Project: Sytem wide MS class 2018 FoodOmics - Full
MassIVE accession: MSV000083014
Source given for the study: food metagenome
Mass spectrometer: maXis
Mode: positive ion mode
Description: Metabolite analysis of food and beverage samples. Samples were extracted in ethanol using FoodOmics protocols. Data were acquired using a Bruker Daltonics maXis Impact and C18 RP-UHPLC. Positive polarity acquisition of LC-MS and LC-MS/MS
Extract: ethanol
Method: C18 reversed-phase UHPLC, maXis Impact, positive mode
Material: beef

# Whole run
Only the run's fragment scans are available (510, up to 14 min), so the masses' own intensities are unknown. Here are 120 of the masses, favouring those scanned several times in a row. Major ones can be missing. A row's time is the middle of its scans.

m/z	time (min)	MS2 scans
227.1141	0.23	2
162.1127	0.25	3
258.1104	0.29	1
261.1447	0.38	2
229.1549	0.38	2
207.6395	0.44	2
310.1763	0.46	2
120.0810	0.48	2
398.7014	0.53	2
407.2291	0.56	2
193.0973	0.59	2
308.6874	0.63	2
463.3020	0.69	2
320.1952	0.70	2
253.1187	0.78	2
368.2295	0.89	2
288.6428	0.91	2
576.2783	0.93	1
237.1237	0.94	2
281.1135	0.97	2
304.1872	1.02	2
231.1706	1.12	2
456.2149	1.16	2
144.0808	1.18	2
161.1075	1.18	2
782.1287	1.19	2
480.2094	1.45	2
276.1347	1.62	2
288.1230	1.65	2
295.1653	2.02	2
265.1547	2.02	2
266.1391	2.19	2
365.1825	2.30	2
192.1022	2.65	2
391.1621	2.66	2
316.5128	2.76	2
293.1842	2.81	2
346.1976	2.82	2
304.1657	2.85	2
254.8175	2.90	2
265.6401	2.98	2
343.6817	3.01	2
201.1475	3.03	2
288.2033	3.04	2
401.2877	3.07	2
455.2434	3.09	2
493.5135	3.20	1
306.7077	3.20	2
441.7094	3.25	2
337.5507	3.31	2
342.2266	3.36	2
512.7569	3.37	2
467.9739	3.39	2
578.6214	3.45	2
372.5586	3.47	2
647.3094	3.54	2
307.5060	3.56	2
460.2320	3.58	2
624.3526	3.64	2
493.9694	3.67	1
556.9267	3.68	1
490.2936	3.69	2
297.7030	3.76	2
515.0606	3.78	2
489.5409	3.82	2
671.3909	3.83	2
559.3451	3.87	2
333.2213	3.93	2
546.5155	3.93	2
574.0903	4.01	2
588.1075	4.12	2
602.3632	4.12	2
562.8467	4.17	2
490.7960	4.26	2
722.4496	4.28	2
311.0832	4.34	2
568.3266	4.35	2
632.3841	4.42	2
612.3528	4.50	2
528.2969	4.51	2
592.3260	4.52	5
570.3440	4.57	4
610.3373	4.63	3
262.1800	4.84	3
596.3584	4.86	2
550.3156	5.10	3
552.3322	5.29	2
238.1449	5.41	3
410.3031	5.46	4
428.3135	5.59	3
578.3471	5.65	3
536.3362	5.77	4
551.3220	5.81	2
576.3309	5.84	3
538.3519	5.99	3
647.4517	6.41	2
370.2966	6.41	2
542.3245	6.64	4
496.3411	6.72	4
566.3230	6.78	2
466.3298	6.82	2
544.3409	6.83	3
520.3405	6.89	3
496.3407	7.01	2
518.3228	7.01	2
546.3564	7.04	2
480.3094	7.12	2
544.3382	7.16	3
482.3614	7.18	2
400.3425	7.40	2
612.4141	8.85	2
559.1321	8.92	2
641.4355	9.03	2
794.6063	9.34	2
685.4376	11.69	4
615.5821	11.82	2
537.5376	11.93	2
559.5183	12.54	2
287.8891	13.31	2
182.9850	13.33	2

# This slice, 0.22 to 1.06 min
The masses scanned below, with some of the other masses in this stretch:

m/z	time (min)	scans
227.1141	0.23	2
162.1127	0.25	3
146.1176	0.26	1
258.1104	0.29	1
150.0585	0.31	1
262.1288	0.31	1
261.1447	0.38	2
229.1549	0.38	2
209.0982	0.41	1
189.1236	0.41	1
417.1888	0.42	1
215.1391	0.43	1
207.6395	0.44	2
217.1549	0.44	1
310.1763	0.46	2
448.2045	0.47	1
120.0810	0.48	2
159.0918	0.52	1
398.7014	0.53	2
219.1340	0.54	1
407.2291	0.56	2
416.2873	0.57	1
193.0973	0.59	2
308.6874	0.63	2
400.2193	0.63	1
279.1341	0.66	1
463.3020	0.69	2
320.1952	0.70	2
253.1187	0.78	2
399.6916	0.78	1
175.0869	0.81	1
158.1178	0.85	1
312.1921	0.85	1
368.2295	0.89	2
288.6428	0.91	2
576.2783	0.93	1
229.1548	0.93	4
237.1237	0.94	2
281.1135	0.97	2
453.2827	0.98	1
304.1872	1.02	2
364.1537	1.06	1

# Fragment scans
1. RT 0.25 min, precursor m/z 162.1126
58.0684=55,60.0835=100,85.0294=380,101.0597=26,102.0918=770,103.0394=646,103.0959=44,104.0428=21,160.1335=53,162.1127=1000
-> Composition C7H16NO3+; not identified further.
Annotated peaks:
- 85.0294 C4H5O2+
- 102.0918 C5H12NO+
- 103.0394 C4H7O3+
- 162.1127 C7H16NO3+ (precursor)

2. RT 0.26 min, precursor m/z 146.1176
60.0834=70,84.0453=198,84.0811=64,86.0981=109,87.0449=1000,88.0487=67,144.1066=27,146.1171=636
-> Composition C7H16NO2+; not identified further. Likely class: Organonitrogen compounds.
Annotated peaks:
- 84.0453 C4H6NO+
- 84.0811 C5H10N+
- 87.0449 C4H7O2+
- 146.1171 C7H16NO2+ (precursor)

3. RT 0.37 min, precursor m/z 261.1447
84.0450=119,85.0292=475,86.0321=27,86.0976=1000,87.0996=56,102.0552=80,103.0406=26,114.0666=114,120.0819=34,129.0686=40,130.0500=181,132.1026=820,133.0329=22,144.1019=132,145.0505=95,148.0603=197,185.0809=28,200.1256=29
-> C11H21N2O5+; most likely C11H20N2O5 as [M+H]+. No structure assigned. Likely class: Carboxylic acids and derivatives.
Annotated peaks:
- 84.0450 C4H6NO+
- 85.0292 C4H5O2+
- 86.0976 C5H12N+
- 102.0552 C4H8NO2+
- 130.0500 C5H8NO3+
- 132.1026 C6H14NO2+
- 144.1019 C7H14NO2+
- 145.0505 C6H9O4+
- 148.0603 C5H10NO4+

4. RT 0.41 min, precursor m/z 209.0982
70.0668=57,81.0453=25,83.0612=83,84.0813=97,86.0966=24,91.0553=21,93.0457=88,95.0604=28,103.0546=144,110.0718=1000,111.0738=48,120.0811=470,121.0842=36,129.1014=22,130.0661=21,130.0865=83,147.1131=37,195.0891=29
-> By mass alone: 103.0546 C8H7+.

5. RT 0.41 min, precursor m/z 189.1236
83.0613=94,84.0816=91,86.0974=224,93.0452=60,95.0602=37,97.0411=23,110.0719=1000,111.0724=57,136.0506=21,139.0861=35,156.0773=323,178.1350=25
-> C8H17N2O3+; most likely C8H16N2O3 as [M+H]+. No structure assigned.

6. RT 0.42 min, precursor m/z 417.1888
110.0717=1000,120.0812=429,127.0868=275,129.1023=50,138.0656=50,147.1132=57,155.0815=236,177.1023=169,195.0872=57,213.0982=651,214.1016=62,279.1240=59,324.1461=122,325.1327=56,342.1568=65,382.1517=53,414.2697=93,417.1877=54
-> C19H25N6O5+; most likely C19H24N6O5 as [M+H]+. No structure assigned. Likely class: Polypeptides.
Chance of each structure for C19H24N6O5 [M+H]+:
- NCC(=O)NC(Cc1ccccc1)C(=O)NC(Cc1cnc[nH]1)C(=O)NCC(=O)O (in silico): 0.21
- other: 0.79
Annotated peaks:
- 110.0717 C5H8N3+
- 120.0812 C8H10N+
- 127.0868 C6H11N2O+
- 147.1132 C6H15N2O2+
- 155.0815 C7H11N2O2+
- 177.1023 C10H13N2O+
- 213.0982 C8H13N4O3+
- 324.1461 C17H18N5O2+
- 325.1327 C17H17N4O3+
- 342.1568 C17H20N5O3+
- 382.1517 C19H20N5O4+
- 417.1877 C19H25N6O5+ (precursor)

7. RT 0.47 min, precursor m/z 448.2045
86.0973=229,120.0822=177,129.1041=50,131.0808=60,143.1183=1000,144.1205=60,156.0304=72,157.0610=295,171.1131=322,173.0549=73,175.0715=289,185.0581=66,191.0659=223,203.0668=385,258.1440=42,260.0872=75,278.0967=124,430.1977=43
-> By mass alone: 157.0610 C6H9N2O3+, 156.0304 C6H6NO4+, 120.0822 C8H10N+, 86.0973 C5H12N+.

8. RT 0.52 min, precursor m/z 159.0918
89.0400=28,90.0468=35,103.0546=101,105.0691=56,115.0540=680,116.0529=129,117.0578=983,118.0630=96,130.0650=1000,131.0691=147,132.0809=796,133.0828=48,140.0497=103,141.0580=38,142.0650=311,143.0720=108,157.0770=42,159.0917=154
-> C10H11N2+; most likely C10H10N2 as [M+H]+. No structure assigned. Likely class: Indoles and derivatives.
Chance of each structure for C10H10N2 [M+H]+:
- 1,2,3,4-tetrahydropyrrolo[2,3-b]indole, c1ccc2c3c([nH]c2c1)NCC3: 0.39
- 3-(aziridin-2-yl)-1H-indole, c1ccc2c(C3CN3)c[nH]c2c1: 0.10
- 2-(1H-indol-3-yl)ethanimine, N=CCc1c[nH]c2ccccc12: 0.06
- other: 0.45
Annotated peaks:
- 103.0546 C8H7+
- 115.0540 C9H7+
- 117.0578 C8H7N+•
- 130.0650 C9H8N+
- 132.0809 C9H10N+
- 142.0650 C10H8N+
- 159.0917 C10H11N2+ (precursor)

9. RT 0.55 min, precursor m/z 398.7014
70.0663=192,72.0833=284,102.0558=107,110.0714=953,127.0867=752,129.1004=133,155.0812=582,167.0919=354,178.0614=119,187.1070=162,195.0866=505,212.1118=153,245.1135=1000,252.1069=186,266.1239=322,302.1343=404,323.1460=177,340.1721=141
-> By mass alone: 110.0714 C5H8N3+, 102.0558 C4H8NO2+, 70.0663 C4H8N+.

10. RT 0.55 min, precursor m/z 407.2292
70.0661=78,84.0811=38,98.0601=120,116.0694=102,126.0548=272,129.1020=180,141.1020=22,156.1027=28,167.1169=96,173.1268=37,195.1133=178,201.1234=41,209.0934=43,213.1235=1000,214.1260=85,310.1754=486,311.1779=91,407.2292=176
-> C20H31N4O5+; most likely C20H30N4O5 as [M+H]+. No structure assigned.
Chance of each structure for C20H30N4O5 [M+H]+:
- O=C(O)C1CCCN1C(=O)C1CCCN1C(=O)C1CCCN1C(=O)C1CCCN1 (in silico): 0.22
- O=C(OC(=O)C1CCCN1C(=O)C1CCCN1)C1CCCN1C(=O)C1CCCN1: 0.04
- other: 0.74
Annotated peaks:
- 70.0661 C4H8N+
- 98.0601 C5H8NO+
- 126.0548 C6H8NO2+
- 195.1133 C10H15N2O2+
- 201.1234 C9H17N2O3+
- 209.0934 C10H13N2O3+
- 213.1235 C10H17N2O3+
- 407.2292 C20H31N4O5+ (precursor)

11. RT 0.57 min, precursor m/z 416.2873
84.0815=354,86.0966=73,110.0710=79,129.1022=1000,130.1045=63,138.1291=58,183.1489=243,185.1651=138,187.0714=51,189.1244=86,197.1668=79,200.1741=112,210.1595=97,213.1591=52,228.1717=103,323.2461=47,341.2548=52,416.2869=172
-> C19H38N5O5+; most likely C19H37N5O5 as [M+H]+. No structure assigned. Likely class: Carboxylic acids and derivatives.
Chance of each structure for C19H37N5O5 [M+H]+:
- CC(NC(=O)C(NC(=O)C(NC(=O)C(N)CCCCN)C(C)C)C(C)C)C(=O)O (in silico): 0.19
- other: 0.81
Annotated peaks:
- 84.0815 C5H10N+
- 86.0966 C5H12N+
- 110.0710 C5H8N3+
- 138.1291 C9H16N+
- 185.1651 C10H21N2O+
- 187.0714 C7H11N2O4+
- 189.1244 C8H17N2O3+
- 197.1668 C11H21N2O+
- 228.1717 C11H22N3O2+
- 323.2461 C17H31N4O2+
- 341.2548 C17H33N4O3+
- 416.2869 C19H38N5O5+ (precursor)

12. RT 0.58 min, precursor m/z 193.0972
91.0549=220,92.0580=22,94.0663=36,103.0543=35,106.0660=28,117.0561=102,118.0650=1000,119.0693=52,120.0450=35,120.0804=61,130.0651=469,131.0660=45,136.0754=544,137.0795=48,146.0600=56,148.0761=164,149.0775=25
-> Likely N-(2-acetylphenyl)-2-aminoacetamide, CC(=O)c1ccccc1NC(=O)CN (C10H12N2O2, [M+H]+).
Chance of each structure for C10H12N2O2 [M+H]+:
- N-(2-acetylphenyl)-2-aminoacetamide, CC(=O)c1ccccc1NC(=O)CN: 0.77
- other: 0.23
Annotated peaks:
- 91.0549 C7H7+
- 118.0650 C8H8N+
- 120.0804 C8H10N+
- 130.0651 C9H8N+
- 136.0754 C8H10NO+ from *Nc1ccccc1C(C)=O
- 146.0600 C9H8NO+
- 148.0761 C9H10NO+

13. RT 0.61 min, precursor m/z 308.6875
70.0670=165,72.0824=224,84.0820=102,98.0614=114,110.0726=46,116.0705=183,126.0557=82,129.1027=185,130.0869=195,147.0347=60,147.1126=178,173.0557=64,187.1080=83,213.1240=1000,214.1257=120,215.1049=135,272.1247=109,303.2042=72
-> By mass alone: 98.0614 C5H8NO+, 84.0820 C5H10N+.

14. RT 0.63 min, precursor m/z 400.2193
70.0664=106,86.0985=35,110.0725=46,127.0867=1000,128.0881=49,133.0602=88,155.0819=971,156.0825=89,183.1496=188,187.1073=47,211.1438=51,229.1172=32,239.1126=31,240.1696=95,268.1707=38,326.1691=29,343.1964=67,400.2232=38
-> C17H30N5O6+; most likely C17H29N5O6 as [M+H]+. No structure assigned. Likely class: Polypeptides.
Chance of each structure for C17H29N5O6 [M+H]+:
- CC(C)CC(NC(=O)C1CCCN1C(=O)CN)C(=O)NC(CC(N)=O)C(=O)O (in silico): 0.07
- CCC(C)C(NC(=O)C1CCCN1C(=O)CN)C(=O)NC(CC(N)=O)C(=O)O (in silico): 0.03
- other: 0.90
Annotated peaks:
- 70.0664 C4H8N+
- 110.0725 C5H8N3+
- 127.0867 C6H11N2O+
- 155.0819 C7H11N2O2+
- 183.1496 C10H19N2O+
- 400.2232 C17H30N5O6+ (precursor)

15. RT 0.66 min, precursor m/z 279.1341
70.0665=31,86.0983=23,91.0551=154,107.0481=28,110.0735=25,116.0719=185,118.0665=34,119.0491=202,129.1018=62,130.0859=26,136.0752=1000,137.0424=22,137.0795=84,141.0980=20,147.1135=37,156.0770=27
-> Composition C14H19N2O4+; not identified further. A better scan would help confirm this.

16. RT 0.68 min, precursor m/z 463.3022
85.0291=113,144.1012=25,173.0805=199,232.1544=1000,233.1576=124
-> Composition C22H43N2O8+; not identified further.
Annotated peaks:
- 85.0291 C4H5O2+
- 232.1544 C11H22NO4+

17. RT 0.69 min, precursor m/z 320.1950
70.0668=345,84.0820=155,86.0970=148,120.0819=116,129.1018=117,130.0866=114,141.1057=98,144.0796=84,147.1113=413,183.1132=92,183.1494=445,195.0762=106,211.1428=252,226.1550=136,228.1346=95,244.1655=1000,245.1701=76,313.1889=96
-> By mass alone: 120.0819 C8H10N+, 86.0970 C5H12N+, 84.0820 C5H10N+.

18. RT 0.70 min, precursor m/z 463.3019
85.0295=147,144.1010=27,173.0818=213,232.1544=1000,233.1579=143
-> Composition C22H43N2O8+; not identified further.
Annotated peaks:
- 85.0295 C4H5O2+
- 173.0818 C8H13O4+
- 232.1544 C11H22NO4+

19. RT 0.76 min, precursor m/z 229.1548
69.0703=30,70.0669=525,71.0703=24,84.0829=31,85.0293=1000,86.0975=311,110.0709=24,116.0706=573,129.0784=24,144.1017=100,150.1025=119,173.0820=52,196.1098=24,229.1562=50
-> Composition C11H21N2O3+; not identified further.
Annotated peaks:
- 85.0293 C4H5O2+
- 86.0975 C5H12N+
- 116.0706 C5H10NO2+
- 144.1017 C7H14NO2+
- 229.1562 C11H21N2O3+ (precursor)

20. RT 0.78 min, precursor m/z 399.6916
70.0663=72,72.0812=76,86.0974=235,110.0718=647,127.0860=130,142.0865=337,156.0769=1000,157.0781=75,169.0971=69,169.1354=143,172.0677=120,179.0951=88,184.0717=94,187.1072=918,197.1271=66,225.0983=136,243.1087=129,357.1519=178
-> By mass alone: 156.0769 C6H10N3O2+, 86.0974 C5H12N+, 72.0812 C4H10N+, 70.0663 C4H8N+.

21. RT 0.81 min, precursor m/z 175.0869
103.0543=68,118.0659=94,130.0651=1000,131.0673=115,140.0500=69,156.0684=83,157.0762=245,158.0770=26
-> C10H11N2O+; most likely C10H10N2O as [M+H]+. No structure assigned.
Chance of each structure for C10H10N2O [M+H]+:
- 2-amino-1-(1H-indol-3-yl)ethanone, NCC(=O)c1c[nH]c2ccccc12: 0.17
- other: 0.83
Annotated peaks:
- 103.0543 C8H7+
- 118.0659 C8H8N+
- 130.0651 C9H8N+
- 140.0500 C10H6N+
- 157.0762 C10H9N2+

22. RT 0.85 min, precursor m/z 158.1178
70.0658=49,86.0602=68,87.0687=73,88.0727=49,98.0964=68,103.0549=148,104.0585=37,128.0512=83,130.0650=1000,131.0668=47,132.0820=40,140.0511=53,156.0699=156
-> Tentative composition C8H16NO2+. Some main peaks are unassigned, so the spectrum may be mixed.

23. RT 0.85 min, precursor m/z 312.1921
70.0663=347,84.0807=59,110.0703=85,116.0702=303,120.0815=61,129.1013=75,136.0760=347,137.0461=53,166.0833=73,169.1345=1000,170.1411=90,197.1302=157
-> C15H26N3O4+; most likely C15H25N3O4 as [M+H]+. No structure assigned.
Annotated peaks:
- 70.0663 C4H8N+
- 84.0807 C5H10N+
- 116.0702 C5H10NO2+
- 120.0815 C8H10N+
- 136.0760 C8H10NO+
- 166.0833 C4H12N3O4+
- 169.1345 C9H17N2O+
- 197.1302 C10H17N2O2+

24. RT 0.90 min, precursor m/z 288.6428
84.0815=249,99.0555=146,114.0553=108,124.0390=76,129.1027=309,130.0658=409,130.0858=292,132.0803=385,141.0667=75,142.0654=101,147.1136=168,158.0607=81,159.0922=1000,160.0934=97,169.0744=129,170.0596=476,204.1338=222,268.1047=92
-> By mass alone: 84.0815 C5H10N+.

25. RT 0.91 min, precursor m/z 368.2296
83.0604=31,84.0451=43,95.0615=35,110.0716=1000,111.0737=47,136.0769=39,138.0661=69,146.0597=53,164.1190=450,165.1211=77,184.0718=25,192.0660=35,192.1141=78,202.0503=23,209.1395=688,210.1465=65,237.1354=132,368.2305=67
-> C17H30N5O4+; most likely C17H29N5O4 as [M+H]+. No structure assigned.
Chance of each structure for C17H29N5O4 [M+H]+:
- CCC(C)C(NC(=O)C(NC(=O)C(N)Cc1cnc[nH]1)C(C)C)C(=O)O: 0.17
- CC(C)CC(NC(=O)C(NC(=O)C(N)Cc1cnc[nH]1)C(C)C)C(=O)O: 0.06
- other: 0.77
Annotated peaks:
- 84.0451 C4H6NO+
- 110.0716 C5H8N3+
- 138.0661 C6H8N3O+
- 164.1190 C9H14N3+
- 192.1141 C10H14N3O+
- 209.1395 C10H17N4O+
- 210.1465 C7H20N3O4+
- 237.1354 C11H17N4O2+
- 368.2305 C17H30N5O4+ (precursor)

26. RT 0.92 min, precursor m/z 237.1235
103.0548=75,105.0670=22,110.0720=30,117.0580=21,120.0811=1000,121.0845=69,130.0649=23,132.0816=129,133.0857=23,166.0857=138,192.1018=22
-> C12H17N2O3+; most likely C12H16N2O3 as [M+H]+. No structure assigned. Likely class: Carboxylic acids and derivatives.
Chance of each structure for C12H16N2O3 [M+H]+:
- 2-(ethylcarbamoylamino)-3-phenylpropanoic acid, CCNC(=O)NC(Cc1ccccc1)C(=O)O: 0.14
- Ala-phe, CC(N)C(=O)NC(Cc1ccccc1)C(=O)O: 0.11
- beta-Ala-Phe, NCCC(=O)NC(Cc1ccccc1)C(=O)O: 0.05
- other: 0.70
Annotated peaks:
- 103.0548 C8H7+
- 120.0811 C8H10N+
- 132.0816 C9H10N+

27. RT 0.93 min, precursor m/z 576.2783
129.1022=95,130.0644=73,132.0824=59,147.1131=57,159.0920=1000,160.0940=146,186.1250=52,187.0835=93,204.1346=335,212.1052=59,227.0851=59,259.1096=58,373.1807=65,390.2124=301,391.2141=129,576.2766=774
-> By mass alone: 159.0920 C10H11N2+, 147.1131 C6H15N2O2+, 132.0824 C9H10N+.

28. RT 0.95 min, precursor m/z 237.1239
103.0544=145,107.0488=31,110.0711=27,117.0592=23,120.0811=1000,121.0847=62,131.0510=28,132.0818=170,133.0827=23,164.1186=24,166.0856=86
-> C12H17N2O3+; most likely C12H16N2O3 as [M+H]+. No structure assigned. Likely class: Carboxylic acids and derivatives.
Chance of each structure for C12H16N2O3 [M+H]+:
- 2-(ethylcarbamoylamino)-3-phenylpropanoic acid, CCNC(=O)NC(Cc1ccccc1)C(=O)O: 0.14
- Ala-phe, CC(N)C(=O)NC(Cc1ccccc1)C(=O)O: 0.11
- beta-Ala-Phe, NCCC(=O)NC(Cc1ccccc1)C(=O)O: 0.05
- other: 0.70
Annotated peaks:
- 103.0544 C8H7+
- 120.0811 C8H10N+
- 132.0818 C9H10N+

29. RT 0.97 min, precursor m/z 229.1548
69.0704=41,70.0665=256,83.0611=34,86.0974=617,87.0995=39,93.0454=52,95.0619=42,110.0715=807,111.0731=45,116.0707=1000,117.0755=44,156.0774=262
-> C11H21N2O3+; most likely C11H20N2O3 as [M+H]+. No structure assigned. Likely class: Carboxylic acids and derivatives.
Chance of each structure for C11H20N2O3 [M+H]+:
- H-Ile-Pro-OH, CCC(C)C(N)C(=O)N1CCCC1C(=O)O: 0.10
- Leucylproline, CC(C)CC(N)C(=O)N1CCCC1C(=O)O: 0.09
- other: 0.81
Annotated peaks:
- 69.0704 C5H9+
- 70.0665 C4H8N+
- 86.0974 C5H12N+
- 93.0454 C5H5N2+
- 116.0707 C5H10NO2+

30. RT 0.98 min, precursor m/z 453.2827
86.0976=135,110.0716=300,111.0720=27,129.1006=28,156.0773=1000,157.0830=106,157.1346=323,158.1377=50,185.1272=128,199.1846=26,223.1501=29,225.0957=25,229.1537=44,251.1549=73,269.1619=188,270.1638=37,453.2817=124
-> [M+H]+ of C21H36N6O5; a weak lead is Ala-Leu-Leu-His, CC(C)CC(NC(=O)C(C)N)C(=O)NC(CC(C)C)C(=O)NC(Cc1cnc[nH]1)C(=O)O or something close to it. Likely class: Polypeptides.
Annotated peaks:
- 86.0976 C5H12N+
- 110.0716 C5H8N3+
- 156.0773 C6H10N3O2+
- 157.1346 C8H17N2O+
- 269.1619 C12H21N4O3+
- 453.2817 C21H37N6O5+ (precursor)

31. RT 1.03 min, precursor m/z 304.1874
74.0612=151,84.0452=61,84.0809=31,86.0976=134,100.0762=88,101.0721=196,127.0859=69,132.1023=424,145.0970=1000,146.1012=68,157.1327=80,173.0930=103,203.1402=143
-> C13H26N3O5+; most likely C13H25N3O5 as [M+H]+. No structure assigned.
Chance of each structure for C13H25N3O5 [M+H]+:
- Thr-Ala-Leu, CC(C)CC(NC(=O)C(C)NC(=O)C(N)C(C)O)C(=O)O: 0.10
- Thr-Ala-Ile, CCC(C)C(NC(=O)C(C)NC(=O)C(N)C(C)O)C(=O)O: 0.10
- other: 0.80
Annotated peaks:
- 74.0612 C3H8NO+
- 84.0452 C4H6NO+
- 86.0976 C5H12N+
- 100.0762 C5H10NO+
- 101.0721 C4H9N2O+
- 132.1023 C6H14NO2+
- 145.0970 C6H13N2O2+
- 173.0930 C7H13N2O3+
- 203.1402 C9H19N2O3+

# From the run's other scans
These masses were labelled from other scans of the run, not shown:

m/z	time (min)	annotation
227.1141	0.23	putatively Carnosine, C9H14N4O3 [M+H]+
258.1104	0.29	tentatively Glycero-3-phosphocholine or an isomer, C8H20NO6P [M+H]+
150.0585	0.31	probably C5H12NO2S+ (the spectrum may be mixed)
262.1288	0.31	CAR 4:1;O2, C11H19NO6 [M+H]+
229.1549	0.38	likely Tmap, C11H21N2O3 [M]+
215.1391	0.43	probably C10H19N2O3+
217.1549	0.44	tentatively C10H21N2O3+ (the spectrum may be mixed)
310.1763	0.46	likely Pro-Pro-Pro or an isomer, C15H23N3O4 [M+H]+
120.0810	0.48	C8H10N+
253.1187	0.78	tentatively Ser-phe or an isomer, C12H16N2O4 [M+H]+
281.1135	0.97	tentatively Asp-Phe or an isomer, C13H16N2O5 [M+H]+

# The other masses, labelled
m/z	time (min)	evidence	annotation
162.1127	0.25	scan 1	C7H16NO3+
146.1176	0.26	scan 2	C7H16NO2+
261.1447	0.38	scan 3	probably C11H20N2O5 [M+H]+
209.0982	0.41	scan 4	no label
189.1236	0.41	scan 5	probably C8H16N2O3 [M+H]+
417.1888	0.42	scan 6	probably C19H24N6O5 [M+H]+
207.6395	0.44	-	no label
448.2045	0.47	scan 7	no label
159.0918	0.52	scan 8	probably C10H10N2 [M+H]+
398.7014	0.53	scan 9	no label
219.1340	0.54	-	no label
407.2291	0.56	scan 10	probably C20H30N4O5 [M+H]+
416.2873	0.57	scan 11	probably C19H37N5O5 [M+H]+
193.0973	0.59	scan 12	likely N-(2-acetylphenyl)-2-aminoacetamide, C10H12N2O2 [M+H]+
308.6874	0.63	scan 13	no label
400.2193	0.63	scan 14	probably C17H29N5O6 [M+H]+
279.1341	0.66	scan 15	probably C14H19N2O4+
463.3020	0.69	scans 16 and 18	C22H43N2O8+
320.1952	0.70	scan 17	no label
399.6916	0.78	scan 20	no label
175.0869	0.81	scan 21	probably C10H10N2O [M+H]+
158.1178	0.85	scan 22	tentatively C8H16NO2+ (the spectrum may be mixed)
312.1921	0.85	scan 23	probably C15H25N3O4 [M+H]+
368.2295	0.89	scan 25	probably C17H29N5O4 [M+H]+
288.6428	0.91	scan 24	no label
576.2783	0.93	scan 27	no label
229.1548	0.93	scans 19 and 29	probably C11H20N2O3 [M+H]+
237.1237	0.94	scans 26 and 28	probably C12H16N2O3 [M+H]+
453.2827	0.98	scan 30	tentatively Ala-Leu-Leu-His or an isomer, C21H36N6O5 [M+H]+
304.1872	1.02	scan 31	probably C13H25N3O5 [M+H]+
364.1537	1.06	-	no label